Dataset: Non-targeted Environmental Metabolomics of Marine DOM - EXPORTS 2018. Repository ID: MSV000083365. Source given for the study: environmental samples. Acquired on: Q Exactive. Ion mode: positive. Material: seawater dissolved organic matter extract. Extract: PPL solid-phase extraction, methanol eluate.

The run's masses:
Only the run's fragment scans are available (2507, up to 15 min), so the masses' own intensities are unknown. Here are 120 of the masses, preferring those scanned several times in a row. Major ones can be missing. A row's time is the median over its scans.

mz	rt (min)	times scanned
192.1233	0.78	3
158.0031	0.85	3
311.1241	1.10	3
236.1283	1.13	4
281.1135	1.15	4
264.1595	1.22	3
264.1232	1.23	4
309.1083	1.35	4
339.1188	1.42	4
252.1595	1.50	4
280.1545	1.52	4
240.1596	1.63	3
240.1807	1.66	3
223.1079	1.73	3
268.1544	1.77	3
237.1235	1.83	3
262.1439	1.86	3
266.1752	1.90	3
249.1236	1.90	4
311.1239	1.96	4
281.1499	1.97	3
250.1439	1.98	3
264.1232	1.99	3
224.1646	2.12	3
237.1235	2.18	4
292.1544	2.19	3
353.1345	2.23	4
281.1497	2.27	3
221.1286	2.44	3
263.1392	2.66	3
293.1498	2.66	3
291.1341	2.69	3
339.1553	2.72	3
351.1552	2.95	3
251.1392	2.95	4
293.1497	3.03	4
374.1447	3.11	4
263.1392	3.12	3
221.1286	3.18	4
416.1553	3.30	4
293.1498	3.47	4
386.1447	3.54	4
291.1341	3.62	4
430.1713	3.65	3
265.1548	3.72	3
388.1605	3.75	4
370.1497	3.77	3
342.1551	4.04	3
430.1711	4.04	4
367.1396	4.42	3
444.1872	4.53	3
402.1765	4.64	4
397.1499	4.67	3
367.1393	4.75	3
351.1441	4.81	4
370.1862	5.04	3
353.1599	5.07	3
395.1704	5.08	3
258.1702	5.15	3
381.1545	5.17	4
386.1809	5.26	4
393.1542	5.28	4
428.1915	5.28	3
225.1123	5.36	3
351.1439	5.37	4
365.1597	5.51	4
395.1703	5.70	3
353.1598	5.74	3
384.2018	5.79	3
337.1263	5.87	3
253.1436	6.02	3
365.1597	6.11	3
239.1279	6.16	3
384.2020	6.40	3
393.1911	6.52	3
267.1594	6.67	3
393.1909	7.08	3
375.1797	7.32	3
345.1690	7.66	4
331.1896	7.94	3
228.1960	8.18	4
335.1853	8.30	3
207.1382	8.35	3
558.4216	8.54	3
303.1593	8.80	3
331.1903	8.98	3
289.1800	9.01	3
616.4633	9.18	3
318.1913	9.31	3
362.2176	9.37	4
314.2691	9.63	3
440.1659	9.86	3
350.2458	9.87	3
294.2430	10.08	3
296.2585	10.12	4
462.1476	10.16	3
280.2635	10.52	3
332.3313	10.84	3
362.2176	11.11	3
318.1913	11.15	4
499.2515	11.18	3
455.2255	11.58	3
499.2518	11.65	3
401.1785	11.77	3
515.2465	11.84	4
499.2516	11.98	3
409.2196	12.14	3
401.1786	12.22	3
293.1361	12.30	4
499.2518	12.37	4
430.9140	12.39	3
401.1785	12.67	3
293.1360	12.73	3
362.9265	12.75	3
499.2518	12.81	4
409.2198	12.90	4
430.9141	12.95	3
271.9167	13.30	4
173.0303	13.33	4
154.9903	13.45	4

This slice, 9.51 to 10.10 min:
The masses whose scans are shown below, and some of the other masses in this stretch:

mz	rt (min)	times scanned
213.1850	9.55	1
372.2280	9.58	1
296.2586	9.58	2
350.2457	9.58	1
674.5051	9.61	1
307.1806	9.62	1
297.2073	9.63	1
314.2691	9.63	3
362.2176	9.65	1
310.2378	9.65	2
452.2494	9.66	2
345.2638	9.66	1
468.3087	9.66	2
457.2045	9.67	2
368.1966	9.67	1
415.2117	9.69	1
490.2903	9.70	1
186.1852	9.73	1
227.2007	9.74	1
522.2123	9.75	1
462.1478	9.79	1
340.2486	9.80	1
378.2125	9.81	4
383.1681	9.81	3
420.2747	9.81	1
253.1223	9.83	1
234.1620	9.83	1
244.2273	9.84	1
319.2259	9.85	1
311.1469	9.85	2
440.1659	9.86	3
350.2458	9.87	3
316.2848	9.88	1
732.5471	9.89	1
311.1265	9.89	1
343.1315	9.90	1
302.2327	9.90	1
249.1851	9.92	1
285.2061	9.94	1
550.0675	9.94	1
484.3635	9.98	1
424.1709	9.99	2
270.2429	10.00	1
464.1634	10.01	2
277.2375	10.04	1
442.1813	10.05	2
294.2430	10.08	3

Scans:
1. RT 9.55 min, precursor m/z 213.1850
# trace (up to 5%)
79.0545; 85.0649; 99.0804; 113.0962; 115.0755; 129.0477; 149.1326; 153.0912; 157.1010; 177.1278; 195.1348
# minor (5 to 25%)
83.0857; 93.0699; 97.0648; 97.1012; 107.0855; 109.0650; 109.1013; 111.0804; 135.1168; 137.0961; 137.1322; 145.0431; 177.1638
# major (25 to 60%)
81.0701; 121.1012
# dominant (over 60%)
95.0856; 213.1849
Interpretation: C13H25O2+; most likely C13H24O2 as [M+H]+. No structure assigned. (p = 0.87).
Assigned peaks:
- 213.1849: C13H25O2+ (precursor)
- 177.1638: C13H21+ loss of 2 H2O
- 149.1326: C11H17+
- 137.1322: C10H17+ loss of C3H8O2
- 135.1168: C10H15+
- 115.0755: C6H11O2+ loss of C7H14
- 113.0962: C7H13O+
- 111.0804: C7H11O+
- 109.1013: C8H13+
- 109.0650: C7H9O+
- 107.0855: C8H11+
- 99.0804: C6H11O+
- 97.1012: C7H13+
- 97.0648: C6H9O+
- 95.0856: C7H11+
- 93.0699: C7H9+
- 85.0649: C5H9O+
- 83.0857: C6H11+
- 81.0701: C6H9+
- 79.0545: C6H7+

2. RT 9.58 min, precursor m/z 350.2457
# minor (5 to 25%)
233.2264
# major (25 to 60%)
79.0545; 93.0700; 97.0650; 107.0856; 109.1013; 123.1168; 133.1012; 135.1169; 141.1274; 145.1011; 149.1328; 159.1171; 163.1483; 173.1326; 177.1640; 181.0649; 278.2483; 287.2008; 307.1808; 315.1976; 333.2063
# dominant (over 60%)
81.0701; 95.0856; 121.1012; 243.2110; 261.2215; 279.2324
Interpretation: By mass alone: 173.1326 C13H17+, 163.1483 C12H19+, 159.1171 C12H15+, 149.1328 C11H17+, 145.1011 C11H13+, 141.1274 C9H17O+, 135.1169 C10H15+, 133.1012 C10H13+, 123.1168 C9H15+, 121.1012 C9H13+, 109.1013 C8H13+, 107.0856 C8H11+, 97.0650 C6H9O+, 95.0856 C7H11+, 93.0700 C7H9+, 81.0701 C6H9+, 79.0545 C6H7+. No confident formula. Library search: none.

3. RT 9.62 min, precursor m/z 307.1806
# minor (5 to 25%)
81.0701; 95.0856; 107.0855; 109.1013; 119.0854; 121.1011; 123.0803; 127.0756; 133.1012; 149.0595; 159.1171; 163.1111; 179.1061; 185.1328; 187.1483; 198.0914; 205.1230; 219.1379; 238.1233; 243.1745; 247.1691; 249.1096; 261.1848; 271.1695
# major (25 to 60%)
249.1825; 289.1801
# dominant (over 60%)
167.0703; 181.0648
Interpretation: By mass alone: 159.1171 C12H15+, 133.1012 C10H13+, 121.1011 C9H13+, 119.0854 C9H11+, 109.1013 C8H13+, 107.0855 C8H11+, 95.0856 C7H11+, 81.0701 C6H9+. No confident formula. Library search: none.

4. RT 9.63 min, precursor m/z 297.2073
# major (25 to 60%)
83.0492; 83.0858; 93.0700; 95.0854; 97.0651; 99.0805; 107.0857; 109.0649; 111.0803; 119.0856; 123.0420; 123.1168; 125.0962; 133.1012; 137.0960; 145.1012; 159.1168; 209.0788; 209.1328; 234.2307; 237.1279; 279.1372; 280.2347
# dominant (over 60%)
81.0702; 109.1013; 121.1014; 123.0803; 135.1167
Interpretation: Tentative formulas, best first: C17H29O4+, score 0.77. If C17H29O4+: fragments: 209.1328 C16H17+, 159.1168 C12H15+, 145.1012 C11H13+, 137.0960 C9H13O+, 135.1167 C10H15+, 133.1012 C10H13+, 125.0962 C8H13O+, 123.1168 C9H15+, 121.1014 C9H13+, 119.0856 C9H11+, 111.0803 C7H11O+, 109.1013 C8H13+, 109.0649 C7H9O+, 107.0857 C8H11+, 99.0805 C6H11O+, 97.0651 C6H9O+, 95.0854 C7H11+, 93.0700 C7H9+, 83.0858 C6H11+, 83.0492 C5H7O+, 81.0702 C6H9+. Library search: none. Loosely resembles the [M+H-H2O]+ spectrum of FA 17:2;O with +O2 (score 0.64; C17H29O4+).

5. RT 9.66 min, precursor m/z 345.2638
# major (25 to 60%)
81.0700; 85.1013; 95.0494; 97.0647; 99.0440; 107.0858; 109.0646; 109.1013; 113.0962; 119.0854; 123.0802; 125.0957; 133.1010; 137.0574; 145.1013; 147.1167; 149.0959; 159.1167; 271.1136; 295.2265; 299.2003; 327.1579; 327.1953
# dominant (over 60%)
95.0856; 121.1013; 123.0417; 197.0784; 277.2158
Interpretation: C19H37O5+; most likely C19H36O5 as [M+H]+. No structure assigned. (p = 0.84).
Assigned peaks:
- 295.2265: C18H31O3+
- 277.2158: C18H29O2+
- 159.1167: C12H15+
- 149.0959: C10H13O+
- 147.1167: C11H15+
- 145.1013: C11H13+
- 133.1010: C10H13+
- 125.0957: C8H13O+
- 121.1013: C9H13+
- 119.0854: C9H11+
- 113.0962: C7H13O+
- 109.1013: C8H13+
- 109.0646: C7H9O+
- 107.0858: C8H11+
- 99.0440: C5H7O2+
- 97.0647: C6H9O+
- 95.0856: C7H11+
- 95.0494: C6H7O+
- 85.1013: C6H13+
- 81.0700: C6H9+

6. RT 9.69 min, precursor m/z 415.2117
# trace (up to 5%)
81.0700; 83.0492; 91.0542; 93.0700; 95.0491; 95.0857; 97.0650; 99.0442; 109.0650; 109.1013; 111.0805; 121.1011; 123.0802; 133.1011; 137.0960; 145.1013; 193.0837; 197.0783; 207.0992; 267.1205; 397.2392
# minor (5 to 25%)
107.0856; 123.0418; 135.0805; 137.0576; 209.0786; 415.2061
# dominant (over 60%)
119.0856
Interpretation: C24H31O6+; most likely C24H30O6 as [M+H]+. No structure assigned. (p = 0.82).
Possible structures for C24H30O6 [M+H]+ (probability):
- Eplerenone, COC(=O)C1C=C2CC(=O)CCC2(C)C23OC2CC2(C)C(CCC24CCC(=O)O4)C13, p=0.31
- Dimethyldibenzylidene sorbitol, Cc1ccc(C2OC3COC(c4ccc(C)c(C)c4)OC3C(C(O)CO)O2)cc1C, p=0.03
- none of these, p=0.66
Assigned peaks:
- 135.0805: C9H11O+
- 119.0856: C9H11+
- 107.0856: C8H11+
- 97.0650: C6H9O+
- 91.0542: C7H7+

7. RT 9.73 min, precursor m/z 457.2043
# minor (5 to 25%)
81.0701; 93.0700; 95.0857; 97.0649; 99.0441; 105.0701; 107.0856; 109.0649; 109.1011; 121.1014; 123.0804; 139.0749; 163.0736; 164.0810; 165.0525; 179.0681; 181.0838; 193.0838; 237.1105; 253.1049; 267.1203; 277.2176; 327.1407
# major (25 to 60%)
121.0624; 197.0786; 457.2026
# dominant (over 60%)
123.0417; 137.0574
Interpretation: C20H34NaO10+; most likely C20H34O10 as [M+Na]+. No structure assigned. (p = 0.86).
Assigned peaks:
- 457.2026: C20H34NaO10+ (precursor)
- 327.1407: C14H24NaO7+
- 267.1203: C12H20NaO5+
- 253.1049: C11H18NaO5+
- 237.1105: C11H18NaO4+
- 197.0786: C8H14NaO4+
- 193.0838: C9H14NaO3+
- 181.0838: C8H14NaO3+
- 179.0681: C8H12NaO3+
- 165.0525: C7H10NaO3+
- 163.0736: C8H12NaO2+
- 139.0749: C8H11O2+
- 137.0574: C6H10NaO2+
- 123.0417: C5H8NaO2+
- 121.1014: C9H13+
- 121.0624: C6H10NaO+
- 109.1011: C8H13+
- 109.0649: C7H9O+
- 107.0856: C8H11+
- 105.0701: C8H9+
- 99.0441: C5H7O2+
- 97.0649: C6H9O+
- 95.0857: C7H11+
- 93.0700: C7H9+
- 81.0701: C6H9+

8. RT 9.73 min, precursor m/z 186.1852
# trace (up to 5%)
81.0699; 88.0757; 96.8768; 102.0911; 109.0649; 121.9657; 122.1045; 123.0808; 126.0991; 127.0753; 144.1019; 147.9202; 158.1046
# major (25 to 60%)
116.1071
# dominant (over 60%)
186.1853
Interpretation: C11H24NO+; most likely C11H23NO as [M+H]+. No structure assigned. This scan alone may not settle the call. (p = 0.92).
Assigned peaks:
- 186.1853: C11H24NO+ (precursor)
- 116.1071: C6H14NO+ loss of C5H10
- 102.0911: C5H12NO+ loss of C6H12
- 88.0757: C4H10NO+ loss of C7H14
- 81.0699: C6H9+

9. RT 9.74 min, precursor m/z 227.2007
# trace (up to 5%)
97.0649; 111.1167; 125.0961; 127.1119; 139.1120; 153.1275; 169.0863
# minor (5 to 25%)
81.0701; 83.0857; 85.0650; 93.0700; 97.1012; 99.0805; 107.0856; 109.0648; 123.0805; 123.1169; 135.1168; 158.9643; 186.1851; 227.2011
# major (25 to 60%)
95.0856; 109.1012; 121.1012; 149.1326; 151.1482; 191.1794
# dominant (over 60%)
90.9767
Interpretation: C14H27O2+; most likely C14H26O2 as [M+H]+. No structure assigned. (p = 0.96).
Assigned peaks:
- 227.2011: C14H27O2+ (precursor)
- 191.1794: C14H23+ loss of 2 H2O
- 151.1482: C11H19+ loss of C3H8O2
- 149.1326: C11H17+
- 123.1169: C9H15+
- 121.1012: C9H13+
- 111.1167: C8H15+
- 109.1012: C8H13+
- 109.0648: C7H9O+
- 107.0856: C8H11+
- 99.0805: C6H11O+
- 97.1012: C7H13+
- 95.0856: C7H11+
- 93.0700: C7H9+
- 85.0650: C5H9O+
- 83.0857: C6H11+
- 81.0701: C6H9+

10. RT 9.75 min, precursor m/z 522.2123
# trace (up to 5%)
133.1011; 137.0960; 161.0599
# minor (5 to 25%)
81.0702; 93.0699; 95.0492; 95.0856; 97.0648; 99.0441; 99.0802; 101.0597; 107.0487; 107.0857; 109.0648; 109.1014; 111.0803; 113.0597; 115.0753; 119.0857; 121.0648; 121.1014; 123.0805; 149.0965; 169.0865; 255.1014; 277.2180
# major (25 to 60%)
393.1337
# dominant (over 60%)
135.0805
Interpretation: Tentative formulas, best first: C29H32NO8+, score 0.83. If C29H32NO8+: peaks explained: 393.1337 C23H21O6+, 255.1014 C16H15O3+, 169.0865 C9H13O3+, 161.0599 C10H9O2+, 149.0965 C10H13O+, 137.0960 C9H13O+, 135.0805 C9H11O+, 133.1011 C10H13+, 121.1014 C9H13+, 121.0648 C8H9O+, 119.0857 C9H11+, 115.0753 C6H11O2+, 113.0597 C6H9O2+, 111.0803 C7H11O+, 109.1014 C8H13+, 109.0648 C7H9O+, 107.0857 C8H11+, 107.0487 C7H7O+, 101.0597 C5H9O2+, 99.0802 C6H11O+, 99.0441 C5H7O2+, 97.0648 C6H9O+, 95.0856 C7H11+, 95.0492 C6H7O+, 93.0699 C7H9+, 81.0702 C6H9+. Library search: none.

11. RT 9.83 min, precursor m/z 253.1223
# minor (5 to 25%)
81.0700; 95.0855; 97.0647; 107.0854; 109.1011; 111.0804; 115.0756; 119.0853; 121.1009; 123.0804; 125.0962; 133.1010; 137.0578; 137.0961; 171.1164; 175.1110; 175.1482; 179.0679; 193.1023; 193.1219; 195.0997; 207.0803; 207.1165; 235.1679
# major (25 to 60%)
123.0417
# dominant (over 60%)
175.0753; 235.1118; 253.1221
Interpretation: C17H17O2+; most likely C17H16O2 as [M+H]+. No structure assigned. (p = 0.86).
Assigned peaks:
- 253.1221: C17H17O2+ (precursor)
- 235.1118: C17H15O+ loss of H2O
- 207.1165: C16H15+ loss of CH2O2
- 207.0803: C15H11O+ loss of C2H6O
- 193.1023: C15H13+ loss of C2H4O2
- 175.0753: C11H11O2+ loss of C6H6
- 171.1164: C13H15+ loss of C4H2O2
- 137.0961: C9H13O+
- 133.1010: C10H13+
- 121.1009: C9H13+
- 119.0853: C9H11+
- 115.0756: C6H11O2+
- 111.0804: C7H11O+
- 107.0854: C8H11+
- 97.0647: C6H9O+
- 95.0855: C7H11+
- 81.0700: C6H9+

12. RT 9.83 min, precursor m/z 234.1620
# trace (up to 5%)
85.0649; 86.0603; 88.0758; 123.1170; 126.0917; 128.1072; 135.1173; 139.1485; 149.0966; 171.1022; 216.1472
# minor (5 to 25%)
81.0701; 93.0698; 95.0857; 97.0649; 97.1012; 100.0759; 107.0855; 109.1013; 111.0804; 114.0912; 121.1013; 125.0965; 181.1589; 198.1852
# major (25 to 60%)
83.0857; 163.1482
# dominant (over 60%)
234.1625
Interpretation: Tentatively 12-chlorododecanamide, NC(=O)CCCCCCCCCCCCl or a related isomer (C12H24ClNO, [M+H]+). (p = 0.67).
Assigned peaks:
- 234.1625: C12H25ClNO+ (precursor)
- 198.1852: C12H24NO+ loss of HCl
- 139.1485: C10H19+ loss of C2H6ClNO
- 128.1072: C7H14NO+
- 125.0965: C8H13O+
- 123.1170: C9H15+
- 121.1013: C9H13+
- 114.0912: C6H12NO+
- 111.0804: C7H11O+
- 109.1013: C8H13+
- 107.0855: C8H11+
- 100.0759: C5H10NO+
- 97.1012: C7H13+
- 97.0649: C6H9O+
- 95.0857: C7H11+
- 93.0698: C7H9+
- 88.0758: C4H10NO+
- 86.0603: C4H8NO+
- 85.0649: C5H9O+
- 83.0857: C6H11+
- 81.0701: C6H9+

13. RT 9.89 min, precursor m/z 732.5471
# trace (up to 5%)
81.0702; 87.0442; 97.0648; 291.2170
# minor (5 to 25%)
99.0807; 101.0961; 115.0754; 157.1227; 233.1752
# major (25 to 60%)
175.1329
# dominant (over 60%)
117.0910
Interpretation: Likely PPG (12), CC(O)COC(C)COC(C)COC(C)COC(C)COC(C)COC(C)COC(C)COC(C)COC(C)COC(C)COC(C)CO (C36H74O13, [M+NH4]+). (p = 0.89).
Possible structures for C36H74O13 [M+NH4]+ (probability):
- PPG (12), CC(O)COC(C)COC(C)COC(C)COC(C)COC(C)COC(C)COC(C)COC(C)COC(C)COC(C)COC(C)CO, p=0.89
- none of these, p=0.11
Assigned peaks:
- 233.1752: C12H25O4+
- 175.1329: C9H19O3+
- 157.1227: C9H17O2+
- 117.0910: C6H13O2+
- 115.0754: C6H11O2+
- 101.0961: C6H13O+
- 99.0807: C6H11O+

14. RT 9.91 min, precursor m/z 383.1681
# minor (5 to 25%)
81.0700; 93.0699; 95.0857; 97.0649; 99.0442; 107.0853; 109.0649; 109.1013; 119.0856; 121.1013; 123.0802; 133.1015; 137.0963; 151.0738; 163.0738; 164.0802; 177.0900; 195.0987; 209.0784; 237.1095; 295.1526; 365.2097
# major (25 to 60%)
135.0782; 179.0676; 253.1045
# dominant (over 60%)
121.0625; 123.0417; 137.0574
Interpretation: C17H28NaO8+; most likely C17H28O8 as [M+Na]+. No structure assigned. (p = 0.79).
Assigned peaks:
- 295.1526: C14H24NaO5+ loss of C3H4O3
- 253.1045: C11H18NaO5+
- 237.1095: C11H18NaO4+
- 209.0784: C9H14NaO4+
- 195.0987: C9H16NaO3+
- 179.0676: C8H12NaO3+
- 163.0738: C8H12NaO2+
- 151.0738: C7H12NaO2+
- 137.0963: C9H13O+
- 137.0574: C6H10NaO2+
- 135.0782: C7H12NaO+
- 133.1015: C10H13+
- 123.0417: C5H8NaO2+
- 121.1013: C9H13+
- 121.0625: C6H10NaO+
- 119.0856: C9H11+
- 109.1013: C8H13+
- 109.0649: C7H9O+
- 107.0853: C8H11+
- 99.0442: C5H7O2+
- 97.0649: C6H9O+
- 95.0857: C7H11+
- 93.0699: C7H9+
- 81.0700: C6H9+

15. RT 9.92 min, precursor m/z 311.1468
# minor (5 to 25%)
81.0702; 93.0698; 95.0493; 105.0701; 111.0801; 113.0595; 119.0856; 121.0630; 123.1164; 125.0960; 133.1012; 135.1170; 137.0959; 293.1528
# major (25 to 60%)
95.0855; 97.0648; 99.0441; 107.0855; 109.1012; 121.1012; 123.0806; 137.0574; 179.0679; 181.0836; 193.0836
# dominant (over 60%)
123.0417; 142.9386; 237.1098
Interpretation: C14H24NaO6+; most likely C14H24O6 as [M+Na]+. No structure assigned. (p = 0.90).
Assigned peaks:
- 237.1098: C11H18NaO4+ loss of C3H6O2
- 193.0836: C9H14NaO3+
- 181.0836: C8H14NaO3+
- 179.0679: C8H12NaO3+
- 137.0959: C9H13O+
- 137.0574: C6H10NaO2+
- 135.1170: C10H15+
- 133.1012: C10H13+
- 125.0960: C8H13O+
- 123.1164: C9H15+
- 123.0417: C5H8NaO2+
- 121.1012: C9H13+
- 121.0630: C6H10NaO+
- 119.0856: C9H11+
- 113.0595: C6H9O2+
- 111.0801: C7H11O+
- 109.1012: C8H13+
- 107.0855: C8H11+
- 105.0701: C8H9+
- 99.0441: C5H7O2+
- 97.0648: C6H9O+
- 95.0855: C7H11+
- 95.0493: C6H7O+
- 93.0698: C7H9+
- 81.0702: C6H9+

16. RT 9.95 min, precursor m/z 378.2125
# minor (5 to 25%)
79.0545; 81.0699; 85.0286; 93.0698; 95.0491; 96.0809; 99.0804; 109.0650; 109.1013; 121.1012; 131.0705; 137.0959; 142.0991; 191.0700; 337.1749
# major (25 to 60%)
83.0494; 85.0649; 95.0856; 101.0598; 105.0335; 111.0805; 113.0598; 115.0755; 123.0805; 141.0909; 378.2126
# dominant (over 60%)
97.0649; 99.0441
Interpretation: Composition C17H32NO8+; not identified further. (p = 0.95).
Possible structures for C17H28O8 [M+NH4]+ (probability):
- C(OCC(COCC1CO1)(COCC1CO1)COCC1CO1)C1CO1, p=0.25
- none of these, p=0.75
Assigned peaks:
- 378.2126: C17H32NO8+ (precursor)
- 191.0700: C11H11O3+
- 141.0909: C8H13O2+
- 137.0959: C9H13O+
- 131.0705: C6H11O3+
- 121.1012: C9H13+
- 115.0755: C6H11O2+
- 113.0598: C6H9O2+
- 111.0805: C7H11O+
- 109.1013: C8H13+
- 109.0650: C7H9O+
- 105.0335: C7H5O+
- 101.0598: C5H9O2+
- 99.0804: C6H11O+
- 99.0441: C5H7O2+
- 97.0649: C6H9O+
- 95.0856: C7H11+
- 95.0491: C6H7O+
- 93.0698: C7H9+
- 85.0649: C5H9O+
- 85.0286: C4H5O2+
- 83.0494: C5H7O+
- 81.0699: C6H9+
- 79.0545: C6H7+

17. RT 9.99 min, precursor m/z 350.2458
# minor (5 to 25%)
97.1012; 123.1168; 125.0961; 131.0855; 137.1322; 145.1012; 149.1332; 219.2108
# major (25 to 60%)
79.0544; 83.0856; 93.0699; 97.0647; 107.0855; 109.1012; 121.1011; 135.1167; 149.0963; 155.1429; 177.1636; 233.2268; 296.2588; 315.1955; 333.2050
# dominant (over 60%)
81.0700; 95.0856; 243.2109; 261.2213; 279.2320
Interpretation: By mass alone: 155.1429 C10H19O+, 149.1332 C11H17+, 149.0963 C10H13O+, 145.1012 C11H13+, 137.1322 C10H17+, 135.1167 C10H15+, 131.0855 C10H11+, 125.0961 C8H13O+, 123.1168 C9H15+, 121.1011 C9H13+, 109.1012 C8H13+, 107.0855 C8H11+, 97.1012 C7H13+, 97.0647 C6H9O+, 95.0856 C7H11+, 93.0699 C7H9+, 83.0856 C6H11+, 81.0700 C6H9+, 79.0544 C6H7+. No confident formula. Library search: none.

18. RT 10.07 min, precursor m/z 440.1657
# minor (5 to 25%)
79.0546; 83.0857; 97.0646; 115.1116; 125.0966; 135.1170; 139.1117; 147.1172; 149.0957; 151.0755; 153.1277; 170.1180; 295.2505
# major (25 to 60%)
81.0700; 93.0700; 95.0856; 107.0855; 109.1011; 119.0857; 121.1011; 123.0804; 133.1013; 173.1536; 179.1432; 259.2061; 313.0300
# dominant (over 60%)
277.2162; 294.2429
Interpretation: Best ion formula, uncertain: C22H31ClNO4S+. (p = 0.53).
Possible structures for C22H30ClNO4S [M+H]+ (probability):
- Cc1cc(Cl)ccc1S(=O)(=O)NCC1C2CCC(CC2)C1C=CCCCC(=O)O, p=0.11
- none of these, p=0.89
Assigned peaks:
- 313.0300: C14H14ClO4S+
- 277.2162: C18H29O2+
- 259.2061: C18H27O+
- 179.1432: C12H19O+
- 173.1536: C10H21O2+
- 170.1180: C9H16NO2+
- 153.1277: C10H17O+
- 151.0755: C9H11O2+
- 149.0957: C10H13O+
- 147.1172: C11H15+
- 139.1117: C9H15O+
- 135.1170: C10H15+
- 133.1013: C10H13+
- 125.0966: C8H13O+
- 121.1011: C9H13+
- 119.0857: C9H11+
- 115.1116: C7H15O+
- 109.1011: C8H13+
- 107.0855: C8H11+
- 97.0646: C6H9O+
- 95.0856: C7H11+
- 93.0700: C7H9+
- 83.0857: C6H11+
- 81.0700: C6H9+
- 79.0546: C6H7+

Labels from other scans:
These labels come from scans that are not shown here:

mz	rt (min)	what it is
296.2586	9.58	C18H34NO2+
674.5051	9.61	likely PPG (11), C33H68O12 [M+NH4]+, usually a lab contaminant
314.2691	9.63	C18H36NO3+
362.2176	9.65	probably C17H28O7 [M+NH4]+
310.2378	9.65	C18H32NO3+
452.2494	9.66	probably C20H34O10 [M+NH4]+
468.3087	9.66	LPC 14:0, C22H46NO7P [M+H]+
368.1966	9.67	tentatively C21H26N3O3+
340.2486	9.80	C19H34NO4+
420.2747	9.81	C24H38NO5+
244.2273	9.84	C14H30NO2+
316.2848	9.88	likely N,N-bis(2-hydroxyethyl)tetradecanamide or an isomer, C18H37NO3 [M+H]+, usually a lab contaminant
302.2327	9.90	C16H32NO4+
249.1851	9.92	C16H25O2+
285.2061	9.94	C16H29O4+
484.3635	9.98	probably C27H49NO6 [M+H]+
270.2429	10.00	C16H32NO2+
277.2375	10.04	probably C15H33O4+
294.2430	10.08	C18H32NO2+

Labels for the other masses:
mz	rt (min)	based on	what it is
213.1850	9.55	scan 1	probably C13H24O2 [M+H]+
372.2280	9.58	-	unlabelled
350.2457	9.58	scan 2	unlabelled
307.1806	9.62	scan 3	unlabelled
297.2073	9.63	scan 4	unlabelled
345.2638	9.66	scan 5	probably C19H36O5 [M+H]+
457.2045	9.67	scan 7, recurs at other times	probably C20H34O10 [M+Na]+ (perhaps background, or a peak's tail)
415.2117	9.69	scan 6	probably C24H30O6 [M+H]+
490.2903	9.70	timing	probably [M+Na]+ of the molecule that gives 468.3087 (LPC 14:0)
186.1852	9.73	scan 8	probably C11H23NO [M+H]+
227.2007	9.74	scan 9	probably C14H26O2 [M+H]+
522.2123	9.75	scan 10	unlabelled
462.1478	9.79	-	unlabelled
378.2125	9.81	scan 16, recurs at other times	C17H32NO8+ (perhaps background, or a peak's tail)
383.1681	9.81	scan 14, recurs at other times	probably C17H28O8 [M+Na]+ (perhaps background, or a peak's tail)
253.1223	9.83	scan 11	probably C17H16O2 [M+H]+
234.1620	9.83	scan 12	tentatively 12-chlorododecanamide or an isomer, C12H24ClNO [M+H]+
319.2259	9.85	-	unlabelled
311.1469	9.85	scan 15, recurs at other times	probably C14H24O6 [M+Na]+ (perhaps background, or a peak's tail)
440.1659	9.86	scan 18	tentatively C22H31ClNO4S+
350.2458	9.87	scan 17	unlabelled
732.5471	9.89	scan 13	likely PPG (12), C36H74O13 [M+NH4]+, usually a lab contaminant
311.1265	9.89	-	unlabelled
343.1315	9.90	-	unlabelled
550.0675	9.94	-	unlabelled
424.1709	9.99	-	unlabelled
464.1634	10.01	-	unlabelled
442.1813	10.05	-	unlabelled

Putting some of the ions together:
- At 9.66 min, 2 masses probably come from one molecule, LPC 14:0 (C22H46NO7P): 468.3087 [M+H]+ and 490.2903 [M+Na]+.